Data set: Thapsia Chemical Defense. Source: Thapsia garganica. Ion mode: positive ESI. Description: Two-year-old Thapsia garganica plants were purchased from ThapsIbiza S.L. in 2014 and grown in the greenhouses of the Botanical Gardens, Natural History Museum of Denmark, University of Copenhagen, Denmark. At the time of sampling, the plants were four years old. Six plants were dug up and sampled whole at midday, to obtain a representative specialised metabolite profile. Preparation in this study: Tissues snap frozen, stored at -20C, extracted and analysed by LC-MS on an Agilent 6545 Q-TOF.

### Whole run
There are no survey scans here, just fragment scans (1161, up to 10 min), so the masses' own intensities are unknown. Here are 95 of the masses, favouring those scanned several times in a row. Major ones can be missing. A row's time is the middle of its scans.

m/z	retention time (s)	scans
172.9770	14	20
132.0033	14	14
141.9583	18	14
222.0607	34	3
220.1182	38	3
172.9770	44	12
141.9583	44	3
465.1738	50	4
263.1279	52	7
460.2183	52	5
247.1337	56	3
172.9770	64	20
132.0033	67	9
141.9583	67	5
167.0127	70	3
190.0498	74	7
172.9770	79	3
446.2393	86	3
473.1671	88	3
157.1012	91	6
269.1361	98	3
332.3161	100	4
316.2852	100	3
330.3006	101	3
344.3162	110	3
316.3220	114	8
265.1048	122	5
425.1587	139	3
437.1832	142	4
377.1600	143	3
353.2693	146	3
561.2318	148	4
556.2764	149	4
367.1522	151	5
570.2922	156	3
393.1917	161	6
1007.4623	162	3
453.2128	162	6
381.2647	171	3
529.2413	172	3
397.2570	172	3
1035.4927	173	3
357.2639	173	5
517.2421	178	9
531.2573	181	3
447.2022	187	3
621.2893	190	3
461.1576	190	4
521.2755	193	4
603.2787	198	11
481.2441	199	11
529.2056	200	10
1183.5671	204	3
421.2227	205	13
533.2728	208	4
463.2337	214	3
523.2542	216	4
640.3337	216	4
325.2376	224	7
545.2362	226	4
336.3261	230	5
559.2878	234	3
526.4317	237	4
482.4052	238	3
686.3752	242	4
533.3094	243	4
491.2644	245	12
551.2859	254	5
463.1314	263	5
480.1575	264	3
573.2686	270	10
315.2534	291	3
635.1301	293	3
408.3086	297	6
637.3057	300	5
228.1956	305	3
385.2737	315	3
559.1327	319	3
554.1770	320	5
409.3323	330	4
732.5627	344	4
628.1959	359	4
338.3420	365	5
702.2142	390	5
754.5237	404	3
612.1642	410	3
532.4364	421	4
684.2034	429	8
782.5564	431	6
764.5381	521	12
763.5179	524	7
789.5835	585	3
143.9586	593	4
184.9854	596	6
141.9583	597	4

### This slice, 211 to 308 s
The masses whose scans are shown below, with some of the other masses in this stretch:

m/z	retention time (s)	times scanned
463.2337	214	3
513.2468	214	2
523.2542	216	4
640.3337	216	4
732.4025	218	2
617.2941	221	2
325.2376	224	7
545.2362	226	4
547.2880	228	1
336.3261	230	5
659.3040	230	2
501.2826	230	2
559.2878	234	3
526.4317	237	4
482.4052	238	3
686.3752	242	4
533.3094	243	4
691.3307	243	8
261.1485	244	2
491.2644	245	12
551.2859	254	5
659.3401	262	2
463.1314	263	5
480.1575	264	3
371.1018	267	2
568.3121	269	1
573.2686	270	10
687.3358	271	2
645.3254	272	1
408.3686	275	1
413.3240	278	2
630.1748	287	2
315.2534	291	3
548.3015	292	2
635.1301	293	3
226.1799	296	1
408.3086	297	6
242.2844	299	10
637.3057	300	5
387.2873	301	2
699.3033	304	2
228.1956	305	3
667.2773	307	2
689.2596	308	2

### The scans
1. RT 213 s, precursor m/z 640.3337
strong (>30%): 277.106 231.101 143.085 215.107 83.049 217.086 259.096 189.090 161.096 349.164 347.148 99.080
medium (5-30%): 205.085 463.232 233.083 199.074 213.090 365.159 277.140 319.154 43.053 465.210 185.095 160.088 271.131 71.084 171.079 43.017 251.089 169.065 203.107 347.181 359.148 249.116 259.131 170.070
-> Ion formula C32H50NO12+; adduct and structure open.
Peak assignments: 465.210 = C24H33O9+ (loss of C8H17NO3); 463.232 = C25H35O8+ (loss of C7H15NO4); 365.159 = C19H25O7+; 359.148 = C20H23O6+; 349.164 = C19H25O6+; 347.181 = C27H23+; 347.148 = C19H23O6+; 319.154 = C18H23O5+; 277.106 = C15H17O5+; 271.131 = C17H19O3+; 259.131 = C16H19O3+; 259.096 = C15H15O4+; 251.089 = C13H15O5+; 233.083 = C16H11NO+•; 231.101 = C14H15O3+; 217.086 = C13H13O3+; 215.107 = C14H15O2+; 213.090 = C14H13O2+; 205.085 = C12H13O3+; 203.107 = C13H15O2+; 199.074 = C13H11O2+; 189.090 = C12H13O2+; 185.095 = C13H13O+; 171.079 = C12H11O+; 169.065 = C12H9O+; 161.096 = C11H13O+; 160.088 = C11H12O+•; 143.085 = C11H11+; 99.080 = C6H11O+; 83.049 = C5H7O+; 43.053 = C3H7+; 43.017 = C2H3O+

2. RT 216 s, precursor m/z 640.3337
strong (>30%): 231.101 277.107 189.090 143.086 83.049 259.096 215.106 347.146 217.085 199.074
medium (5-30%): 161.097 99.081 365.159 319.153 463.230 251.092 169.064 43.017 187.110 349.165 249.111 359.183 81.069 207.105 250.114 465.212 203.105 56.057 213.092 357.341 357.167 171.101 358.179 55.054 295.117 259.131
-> Ion C32H50NO12+, likely [M+NH4]+ of C32H46O12; structure open. Class: Carboxylic acids and derivatives.
Peak assignments: 465.212 = C24H33O9+ (loss of C8H17NO3); 463.230 = C25H35O8+ (loss of C7H15NO4); 365.159 = C19H25O7+; 359.183 = C21H27O5+; 357.167 = C21H25O5+; 349.165 = C19H25O6+; 347.146 = C19H23O6+; 319.153 = C18H23O5+; 295.117 = C15H19O6+; 277.107 = C15H17O5+; 259.131 = C16H19O3+; 259.096 = C15H15O4+; 251.092 = C13H15O5+; 249.111 = C14H17O4+; 231.101 = C14H15O3+; 217.085 = C13H13O3+; 215.106 = C14H15O2+; 213.092 = C14H13O2+; 207.105 = C15H13N+•; 203.105 = C13H15O2+; 199.074 = C13H11O2+; 189.090 = C12H13O2+; 187.110 = C13H15O+; 171.101 = C9H15O3+; 169.064 = C12H9O+; 161.097 = C11H13O+; 143.086 = C11H11+; 99.081 = C6H11O+; 83.049 = C5H7O+; 81.069 = C6H9+; 55.054 = C4H7+; 43.017 = C2H3O+
Candidates for C32H46O12 [M+NH4]+, with the chance of each: thapsigargicin, CC=C(C)C(=O)OC1C(C)=C2C(C1OC(=O)CCCCC)C(C)(OC(C)=O)CC(OC(=O)CCC)C1(O)C2OC(=O)C1(C)O, p=0.43; CC=C(C)C(=O)OC1C(C)=C2C(C1OC(=O)CCCC)C(C)(OC(C)=O)CC(OC(=O)C(C)CC)C1(O)C2OC(=O)C1(C)O, p=0.07; none of these, p=0.50

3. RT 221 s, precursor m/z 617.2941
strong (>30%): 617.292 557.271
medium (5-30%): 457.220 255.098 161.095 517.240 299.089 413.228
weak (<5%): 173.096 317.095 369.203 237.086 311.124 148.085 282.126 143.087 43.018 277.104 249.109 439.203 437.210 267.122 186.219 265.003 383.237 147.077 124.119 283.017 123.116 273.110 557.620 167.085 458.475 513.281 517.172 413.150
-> Ion C31H46NaO11+, likely [M+Na]+ of C31H46O11; structure open.
Peak assignments: 617.292 = precursor; 557.271 = C29H42NaO9+ (loss of C2H4O2); 311.124 = C17H20NaO4+; 267.122 = C14H19O5+; 255.098 = C14H16NaO3+; 249.109 = C12H18NaO4+; 173.096 = C12H13O+; 167.085 = C13H11+; 161.095 = C11H13O+; 147.077 = C8H12NaO+; 123.116 = C9H15+; 43.018 = C2H3O+
Candidates for C31H46O11 [M+Na]+, with the chance of each: CC=C(C)C(=O)OC1C(C)=C2C(C1OC(=O)CCCCC(C)CC)C(C)(OC(C)=O)CC(O)C1(O)C2OC(=O)C1(C)O (in silico), p=0.06; CCC(C)CCCCC(=O)OC1C(O)C(C)=C2C1C(C)(OC(C)=O)CC(OC(=O)C=C(C)C)C1(O)C2OC(=O)C1(C)O (in silico), p=0.05; none of these, p=0.89

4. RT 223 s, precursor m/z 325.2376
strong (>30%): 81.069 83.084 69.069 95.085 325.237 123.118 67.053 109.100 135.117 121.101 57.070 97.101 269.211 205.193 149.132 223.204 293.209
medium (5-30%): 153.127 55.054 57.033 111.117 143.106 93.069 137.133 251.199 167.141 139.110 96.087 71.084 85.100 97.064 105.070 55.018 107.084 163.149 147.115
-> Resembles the [M+H-H2O]+ spectrum of MG 16:1 (m/z 311.2581); the precursor differs by +O -H2. That gives C19H33O4+. Most simply CH2 oxidized to a carbonyl, position undetermined. The formula is firmer than the structure.
Peak assignments: 325.237 = precursor; 251.199 = C16H27O2+ (loss of C3H6O2); 163.149 = C12H19+ (loss of C7H14O4); 153.127 = C10H17O+ (loss of C9H16O3); 149.132 = C11H17+ (loss of C8H16O4); 139.110 = C9H15O+ (loss of C10H18O3); 137.133 = C10H17+ (loss of C9H16O4); 135.117 = C10H15+ (loss of C9H18O4); 123.118 = C9H15+; 121.101 = C9H13+; 111.117 = C8H15+; 109.100 = C8H13+; 105.070 = C8H9+; 97.101 = C7H13+; 97.064 = C6H9O+; 95.085 = C7H11+; 93.069 = C7H9+; 83.084 = C6H11+; 81.069 = C6H9+; 69.069 = C5H9+; 67.053 = C5H7+; 57.070 = C4H9+; 57.033 = C3H5O+; 55.054 = C4H7+

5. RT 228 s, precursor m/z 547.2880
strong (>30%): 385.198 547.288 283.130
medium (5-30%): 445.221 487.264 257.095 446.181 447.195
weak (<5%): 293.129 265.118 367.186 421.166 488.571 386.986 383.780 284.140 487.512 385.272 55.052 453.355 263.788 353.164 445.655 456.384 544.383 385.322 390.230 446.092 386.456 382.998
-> Tentative composition C28H44NaO9+.
Peak assignments: 547.288 = precursor; 487.264 = C26H40NaO7+ (loss of C2H4O2); 447.195 = C22H32NaO8+ (loss of C6H12O); 385.198 = C21H30NaO5+ (loss of C7H14O4); 283.130 = C16H20NaO3+; 265.118 = C16H18NaO2+

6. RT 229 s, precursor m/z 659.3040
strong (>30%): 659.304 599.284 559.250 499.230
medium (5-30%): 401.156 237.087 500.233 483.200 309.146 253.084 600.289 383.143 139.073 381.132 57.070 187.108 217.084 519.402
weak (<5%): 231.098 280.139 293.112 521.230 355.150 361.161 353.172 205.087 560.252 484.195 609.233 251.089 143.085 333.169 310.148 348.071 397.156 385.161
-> Ion C33H48NaO12+, likely [M+Na]+ of C33H48O12; structure open.
Peak assignments: 659.304 = precursor; 483.200 = C25H32NaO8+ (loss of C8H16O4); 383.143 = C20H24NaO6+; 381.132 = C20H22NaO6+; 361.161 = C18H26NaO6+; 333.169 = C19H25O5+; 237.087 = C14H14NaO2+; 231.098 = C12H16NaO3+; 187.108 = C11H16NaO+; 143.085 = C11H11+; 139.073 = C6H12NaO2+; 57.070 = C4H9+
Candidates for C33H48O12 [M+Na]+, with the chance of each: CC=C(C)C(=O)OC1C(C)=C2C(C1OC(=O)CCCCCCC)C(C)(OC(C)=O)CC(OC(=O)CC)C1(O)C2OC(=O)C1(C)O, p=0.07; CC=C(C)C(=O)OC1C(C)=C2C(C1OC(=O)CCCCC)C(C)(OC(C)=O)CC(OC(=O)C(C)CC)C1(O)C2OC(=O)C1(C)O (in silico), p=0.07; CC=C(C)C(=O)OC1C(C)=C2C(C1OC(=O)CCCCC)C(C)(OC(C)=O)CC(OC(=O)CCC)C1(O)C2OC2OCOC21C, p=0.04; none of these, p=0.82

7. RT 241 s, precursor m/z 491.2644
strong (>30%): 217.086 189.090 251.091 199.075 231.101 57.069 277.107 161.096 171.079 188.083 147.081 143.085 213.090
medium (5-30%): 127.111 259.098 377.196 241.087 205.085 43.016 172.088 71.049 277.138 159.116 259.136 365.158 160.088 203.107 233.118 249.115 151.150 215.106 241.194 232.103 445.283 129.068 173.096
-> Ion C27H39O8+, likely [M+H]+ of C27H38O8; structure open. A better scan would help confirm this.
Peak assignments: 377.196 = C21H29O6+ (loss of C6H10O2); 365.158 = C19H25O7+ (loss of C8H14O); 277.107 = C15H17O5+; 251.091 = C13H15O5+; 241.194 = C18H25+; 241.087 = C15H13O3+; 233.118 = C14H17O3+; 231.101 = C14H15O3+; 217.086 = C13H13O3+; 215.106 = C14H15O2+; 213.090 = C14H13O2+; 205.085 = C12H13O3+; 203.107 = C13H15O2+; 199.075 = C13H11O2+; 189.090 = C12H13O2+; 188.083 = C12H12O2+•; 173.096 = C12H13O+; 172.088 = C12H12O+•; 171.079 = C12H11O+; 161.096 = C11H13O+; 160.088 = C11H12O+•; 159.116 = C12H15+; 147.081 = C10H11O+; 143.085 = C11H11+; 129.068 = C10H9+; 127.111 = C8H15O+; 71.049 = C4H7O+; 57.069 = C4H9+

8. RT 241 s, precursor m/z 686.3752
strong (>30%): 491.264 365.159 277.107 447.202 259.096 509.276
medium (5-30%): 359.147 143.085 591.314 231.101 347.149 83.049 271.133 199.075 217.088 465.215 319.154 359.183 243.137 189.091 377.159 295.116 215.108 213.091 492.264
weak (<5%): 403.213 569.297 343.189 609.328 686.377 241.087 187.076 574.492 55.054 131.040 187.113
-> Tentatively CC=C(C)C(=O)OC1C(C)=C2C(C1OC(=O)CCCCCCC)C(C)(OC(C)=O)CC(OC(=O)CCC)C(O)(C(C)(O)C(=O)O)C2O or a related isomer (C34H52O13, [M+NH4]+).
Peak assignments: 686.377 = precursor; 609.328 = C32H49O11+ (loss of C2H7NO2); 591.314 = C32H47O10+; 509.276 = C27H41O9+ (loss of C7H15NO4); 492.264 = C19H42NO13+ (loss of C15H14); 491.264 = C27H39O8+ (loss of C7H17NO5); 403.213 = C23H31O6+; 377.159 = C20H25O7+; 365.159 = C19H25O7+; 359.183 = C21H27O5+; 359.147 = C20H23O6+; 347.149 = C19H23O6+; 343.189 = C21H27O4+; 319.154 = C18H23O5+; 295.116 = C15H19O6+; 277.107 = C15H17O5+; 271.133 = C17H19O3+; 259.096 = C15H15O4+; 243.137 = C16H19O2+; 231.101 = C14H15O3+; 213.091 = C14H13O2+; 199.075 = C13H11O2+; 189.091 = C12H13O2+; 143.085 = C11H11+; 83.049 = C5H7O+
Candidates for C34H52O13 [M+NH4]+, with the chance of each: CC=C(C)C(=O)OC1C(C)=C2C(C1OC(=O)CCCCCCC)C(C)(OC(C)=O)CC(OC(=O)CCC)C(O)(C(C)(O)C(=O)O)C2O, p=0.38; none of these, p=0.62

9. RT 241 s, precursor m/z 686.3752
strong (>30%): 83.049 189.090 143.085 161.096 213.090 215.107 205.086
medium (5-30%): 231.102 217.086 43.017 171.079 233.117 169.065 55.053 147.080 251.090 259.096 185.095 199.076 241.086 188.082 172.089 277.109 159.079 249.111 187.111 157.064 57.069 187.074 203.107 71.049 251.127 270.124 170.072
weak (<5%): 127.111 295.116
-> Ion C34H56NO13+, likely [M+NH4]+ of C34H52O13; structure open.
Peak assignments: 295.116 = C15H19O6+; 259.096 = C15H15O4+; 251.127 = C14H19O4+; 251.090 = C13H15O5+; 249.111 = C14H17O4+; 241.086 = C15H13O3+; 233.117 = C14H17O3+; 231.102 = C14H15O3+; 217.086 = C13H13O3+; 215.107 = C14H15O2+; 213.090 = C14H13O2+; 205.086 = C12H13O3+; 203.107 = C13H15O2+; 199.076 = C13H11O2+; 189.090 = C12H13O2+; 188.082 = C12H12O2+•; 187.111 = C13H15O+; 187.074 = C12H11O2+; 185.095 = C13H13O+; 171.079 = C12H11O+; 169.065 = C12H9O+; 161.096 = C11H13O+; 159.079 = C11H11O+; 157.064 = C11H9O+; 147.080 = C10H11O+; 143.085 = C11H11+; 127.111 = C8H15O+; 83.049 = C5H7O+; 71.049 = C4H7O+; 57.069 = C4H9+; 55.053 = C4H7+; 43.017 = C2H3O+
Candidates for C34H52O13 [M+NH4]+, with the chance of each: CC=C(C)C(=O)OC1C(C)=C2C(C1OC(=O)CCCCCCC)C(C)(OC(C)=O)CC(OC(=O)CCC)C(O)(C(C)(O)C(=O)O)C2O, p=0.43; none of these, p=0.57

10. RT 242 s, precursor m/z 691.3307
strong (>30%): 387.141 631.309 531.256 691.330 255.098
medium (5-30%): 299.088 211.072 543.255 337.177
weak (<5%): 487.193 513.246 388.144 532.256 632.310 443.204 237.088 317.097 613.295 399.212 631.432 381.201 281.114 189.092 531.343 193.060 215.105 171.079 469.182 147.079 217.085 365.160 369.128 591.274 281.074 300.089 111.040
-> Appears at about the same time as scan 8, and together they fit one molecule, C34H52O13, as [M+NH4]+ there and [M+Na]+ here. Tentatively CC=C(C)C(=O)OC1C(C)=C2C(C1OC(=O)CCCCCCC)C(C)(OC(C)=O)CC(OC(=O)CCC)C(O)(C(C)(O)C(=O)O)C2O (C34H52O13, [M+Na]+).
Peak assignments: 691.330 = precursor; 543.255 = C28H40NaO9+ (loss of C6H12O4); 513.246 = C27H38NaO8+ (loss of C7H14O5); 487.193 = C24H32NaO9+; 299.088 = C15H16NaO5+; 255.098 = C14H16NaO3+; 211.072 = C12H12NaO2+
Candidates for C34H52O13 [M+Na]+, with the chance of each: CC=C(C)C(=O)OC1C(C)=C2C(C1OC(=O)CCCCCCC)C(C)(OC(C)=O)CC(OC(=O)CCC)C(O)(C(C)(O)C(=O)O)C2O, p=0.66; none of these, p=0.34

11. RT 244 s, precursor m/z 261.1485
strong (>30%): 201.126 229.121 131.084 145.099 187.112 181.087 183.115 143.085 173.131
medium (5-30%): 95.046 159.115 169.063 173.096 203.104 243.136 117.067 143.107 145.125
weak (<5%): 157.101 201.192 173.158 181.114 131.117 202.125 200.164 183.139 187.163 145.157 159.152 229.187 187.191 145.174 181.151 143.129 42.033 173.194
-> Ion formula C16H21O3+; adduct and structure open.
Peak assignments: 243.136 = C16H19O2+ (loss of H2O); 229.121 = C15H17O2+ (loss of CH4O); 201.126 = C14H17O+ (loss of C2H4O2); 187.112 = C13H15O+ (loss of C3H6O2); 181.087 = C10H13O3+ (loss of C6H8); 173.131 = C13H17+ (loss of C3H4O3); 173.096 = C12H13O+ (loss of C4H8O2); 159.115 = C12H15+ (loss of C4H6O3); 157.101 = C12H13+ (loss of C4H8O3); 143.107 = C8H15O2+ (loss of C8H6O); 143.085 = C11H11+ (loss of C5H10O3)

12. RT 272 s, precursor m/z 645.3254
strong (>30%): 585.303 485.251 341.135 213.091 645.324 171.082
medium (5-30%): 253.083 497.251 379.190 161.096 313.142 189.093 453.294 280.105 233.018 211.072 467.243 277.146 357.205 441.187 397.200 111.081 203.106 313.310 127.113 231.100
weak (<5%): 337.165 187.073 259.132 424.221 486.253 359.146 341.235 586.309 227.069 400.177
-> Ion C33H50NaO11+, likely [M+Na]+ of C33H50O11; structure open.
Peak assignments: 645.324 = precursor; 497.251 = C27H38NaO7+ (loss of C6H12O4); 467.243 = C19H40NaO11+ (loss of C14H10); 453.294 = C27H42NaO4+ (loss of C6H8O7); 441.187 = C23H30NaO7+; 379.190 = C22H28NaO4+; 337.165 = C18H25O6+; 313.310 = C20H41O2+; 259.132 = C16H19O3+; 253.083 = C14H14NaO3+; 213.091 = C14H13O2+; 211.072 = C12H12NaO2+; 203.106 = C13H15O2+; 187.073 = C10H12NaO2+; 161.096 = C11H13O+; 111.081 = C7H11O+
Candidates for C33H50O11 [M+Na]+, with the chance of each: CC=C(C)C(=O)OC1C(C)=C2C(C1OC(=O)CCCCCCC)C(C)(OC(C)=O)CC(OC(=O)CCC)C1(O)CC(O)OC21 (in silico), p=0.06; CC=C(C)C(=O)OC1C(C)=C2C(C1OC(=O)CCCCCCC)C(C)(OC(C)=O)CC(OC(=O)CCC)C1(O)C(O)COC21 (in silico), p=0.04; none of these, p=0.90

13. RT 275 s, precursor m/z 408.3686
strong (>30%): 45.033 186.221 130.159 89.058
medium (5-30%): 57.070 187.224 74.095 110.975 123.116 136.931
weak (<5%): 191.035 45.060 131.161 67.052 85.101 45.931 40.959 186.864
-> Tentative composition C22H50NO5+. A better scan would help confirm this.
Peak assignments: 186.221 = C12H28N+; 123.116 = C9H15+; 57.070 = C4H9+; 45.033 = C2H5O+

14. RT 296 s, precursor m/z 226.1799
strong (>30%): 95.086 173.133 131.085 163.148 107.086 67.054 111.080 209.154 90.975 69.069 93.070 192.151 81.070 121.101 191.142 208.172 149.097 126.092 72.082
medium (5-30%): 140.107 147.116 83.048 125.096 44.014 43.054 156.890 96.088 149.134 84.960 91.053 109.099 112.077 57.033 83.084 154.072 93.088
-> Ion C13H24NO2+, likely [M+H]+ of C13H23NO2; structure open.
Peak assignments: 209.154 = C13H21O2+ (loss of NH3); 192.151 = C13H20O+•; 191.142 = C13H19O+ (loss of H2O + NH3); 173.133 = C13H17+ (loss of 2 H2O + NH3); 163.148 = C12H19+ (loss of CH5NO2); 147.116 = C11H15+; 140.107 = C8H14NO+ (loss of C5H10O); 131.085 = C10H11+; 125.096 = C8H13O+ (loss of C5H11NO); 121.101 = C9H13+ (loss of C4H11NO2); 112.077 = C6H10NO+ (loss of C7H14O); 111.080 = C7H11O+ (loss of C6H13NO); 107.086 = C8H11+ (loss of C5H13NO2); 95.086 = C7H11+ (loss of C6H13NO2); 93.070 = C7H9+ (loss of C6H15NO2); 83.048 = C5H7O+ (loss of C8H17NO); 81.070 = C6H9+ (loss of C7H15NO2); 69.069 = C5H9+ (loss of C8H15NO2); 67.054 = C5H7+ (loss of C8H17NO2); 57.033 = C3H5O+ (loss of C10H19NO); 44.014 = CH2NO+ (loss of C12H22O); 43.054 = C3H7+ (loss of C10H17NO2)

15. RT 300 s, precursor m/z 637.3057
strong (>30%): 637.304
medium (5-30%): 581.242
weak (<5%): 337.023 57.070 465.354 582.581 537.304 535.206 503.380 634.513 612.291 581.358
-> Tentative composition C23H46N6NaO13+. A better scan would help confirm this.

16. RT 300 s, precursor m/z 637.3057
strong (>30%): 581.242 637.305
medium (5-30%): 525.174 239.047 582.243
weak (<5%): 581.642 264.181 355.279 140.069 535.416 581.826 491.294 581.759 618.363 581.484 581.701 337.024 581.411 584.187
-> Tentative composition C23H46N6NaO13+. A better scan would help confirm this.

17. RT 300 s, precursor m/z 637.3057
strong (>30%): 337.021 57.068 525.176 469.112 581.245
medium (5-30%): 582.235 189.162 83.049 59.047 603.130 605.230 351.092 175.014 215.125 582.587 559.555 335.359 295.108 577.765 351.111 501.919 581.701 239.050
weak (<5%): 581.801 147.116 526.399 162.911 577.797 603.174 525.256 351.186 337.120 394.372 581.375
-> Tentative composition C23H46N6NaO13+. A better scan would help confirm this.
Peak assignments: 525.176 = C15H30N6NaO13+ (loss of C8H16); 469.112 = C11H22N6NaO13+ (loss of C12H24); 351.092 = C13H19O11+; 83.049 = C5H7O+
Candidates for C23H46N6O13 [M+Na]+, with the chance of each: Neomycin, NCC1OC(OC2C(CO)OC(OC3C(O)C(N)CC(N)C3OC3OC(CN)C(O)C(O)C3N)C2O)C(N)C(O)C1O, p=0.19; none of these, p=0.81

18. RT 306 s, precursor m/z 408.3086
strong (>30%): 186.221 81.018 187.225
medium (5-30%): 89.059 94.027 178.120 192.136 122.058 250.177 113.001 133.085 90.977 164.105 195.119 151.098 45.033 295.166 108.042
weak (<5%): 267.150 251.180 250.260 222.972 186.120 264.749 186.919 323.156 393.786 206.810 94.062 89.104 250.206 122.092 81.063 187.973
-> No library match. Formula: undetermined. Fragments with one fitting formula: 89.059 C4H9O2+, 45.033 C2H5O+.

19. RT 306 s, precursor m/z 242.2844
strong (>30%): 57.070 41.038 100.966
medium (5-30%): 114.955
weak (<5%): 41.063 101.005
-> Ion formula C16H36N+; adduct and structure open. A better scan would help confirm this.
Peak assignments: 57.070 = C4H9+ (loss of C12H27N); 41.038 = C3H5+

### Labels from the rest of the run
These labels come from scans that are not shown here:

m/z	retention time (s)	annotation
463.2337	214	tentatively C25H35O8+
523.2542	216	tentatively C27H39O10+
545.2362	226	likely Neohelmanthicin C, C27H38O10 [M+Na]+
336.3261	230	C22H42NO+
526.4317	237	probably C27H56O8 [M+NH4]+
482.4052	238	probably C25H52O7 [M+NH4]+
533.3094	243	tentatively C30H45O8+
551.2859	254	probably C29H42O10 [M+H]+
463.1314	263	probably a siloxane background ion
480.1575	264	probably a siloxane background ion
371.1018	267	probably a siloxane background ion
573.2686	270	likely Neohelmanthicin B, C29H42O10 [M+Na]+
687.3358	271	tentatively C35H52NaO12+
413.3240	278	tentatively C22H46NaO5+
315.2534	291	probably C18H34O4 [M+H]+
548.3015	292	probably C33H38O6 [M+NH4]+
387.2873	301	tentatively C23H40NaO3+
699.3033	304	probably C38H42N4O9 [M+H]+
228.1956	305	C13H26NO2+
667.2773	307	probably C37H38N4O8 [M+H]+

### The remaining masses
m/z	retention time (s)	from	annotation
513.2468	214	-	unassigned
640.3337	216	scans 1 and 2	probably C32H46O12 [M+NH4]+
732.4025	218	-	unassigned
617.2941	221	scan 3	probably C31H46O11 [M+Na]+
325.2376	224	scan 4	C19H33O4+
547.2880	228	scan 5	tentatively C28H44NaO9+
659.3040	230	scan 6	probably C33H48O12 [M+Na]+
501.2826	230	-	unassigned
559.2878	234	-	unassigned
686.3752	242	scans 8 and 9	tentatively CC=C(C)C(=O)OC1C(C)=C2C(C1OC(=O)CCCCCCC)C(C)(OC(C)=O)CC(OC(=O)CCC)C(O)(C(C)(O)C(=O)O)C2O or an isomer, C34H52O13 [M+NH4]+
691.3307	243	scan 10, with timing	probably [M+Na]+ of the molecule that gives 686.3752 (C34H52O13)
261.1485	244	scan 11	C16H21O3+
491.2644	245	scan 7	probably C27H38O8 [M+H]+
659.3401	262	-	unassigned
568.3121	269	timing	probably [M+NH4]+ of the molecule that gives 573.2686 (likely Neohelmanthicin B)
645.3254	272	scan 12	probably C33H50O11 [M+Na]+
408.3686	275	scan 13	tentatively C22H50NO5+
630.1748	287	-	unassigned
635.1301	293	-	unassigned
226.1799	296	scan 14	probably C13H23NO2 [M+H]+
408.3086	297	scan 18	unassigned
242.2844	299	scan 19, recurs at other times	probably C16H36N+ (perhaps background, or a peak's tail)
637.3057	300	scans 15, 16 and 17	tentatively C23H46N6NaO13+
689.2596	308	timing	probably [M+Na]+ of the molecule that gives 667.2773 (C37H38N4O8)

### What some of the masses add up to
- At 242 s, 2 masses probably come from one molecule, tentatively CC=C(C)C(=O)OC1C(C)=C2C(C1OC(=O)CCCCCCC)C(C)(OC(C)=O)CC(OC(=O)CCC)C(O)(C(C)(O)C(=O)O)C2O or an isomer (C34H52O13): 686.3752 [M+NH4]+ and 691.3307 [M+Na]+.
- At 270 s, 2 masses probably come from one molecule, likely Neohelmanthicin B (C29H42O10): 573.2686 [M+Na]+ and 568.3121 [M+NH4]+.
- At 307 s, 2 masses probably come from one molecule, C37H38N4O8: 667.2773 [M+H]+ and 689.2596 [M+Na]+.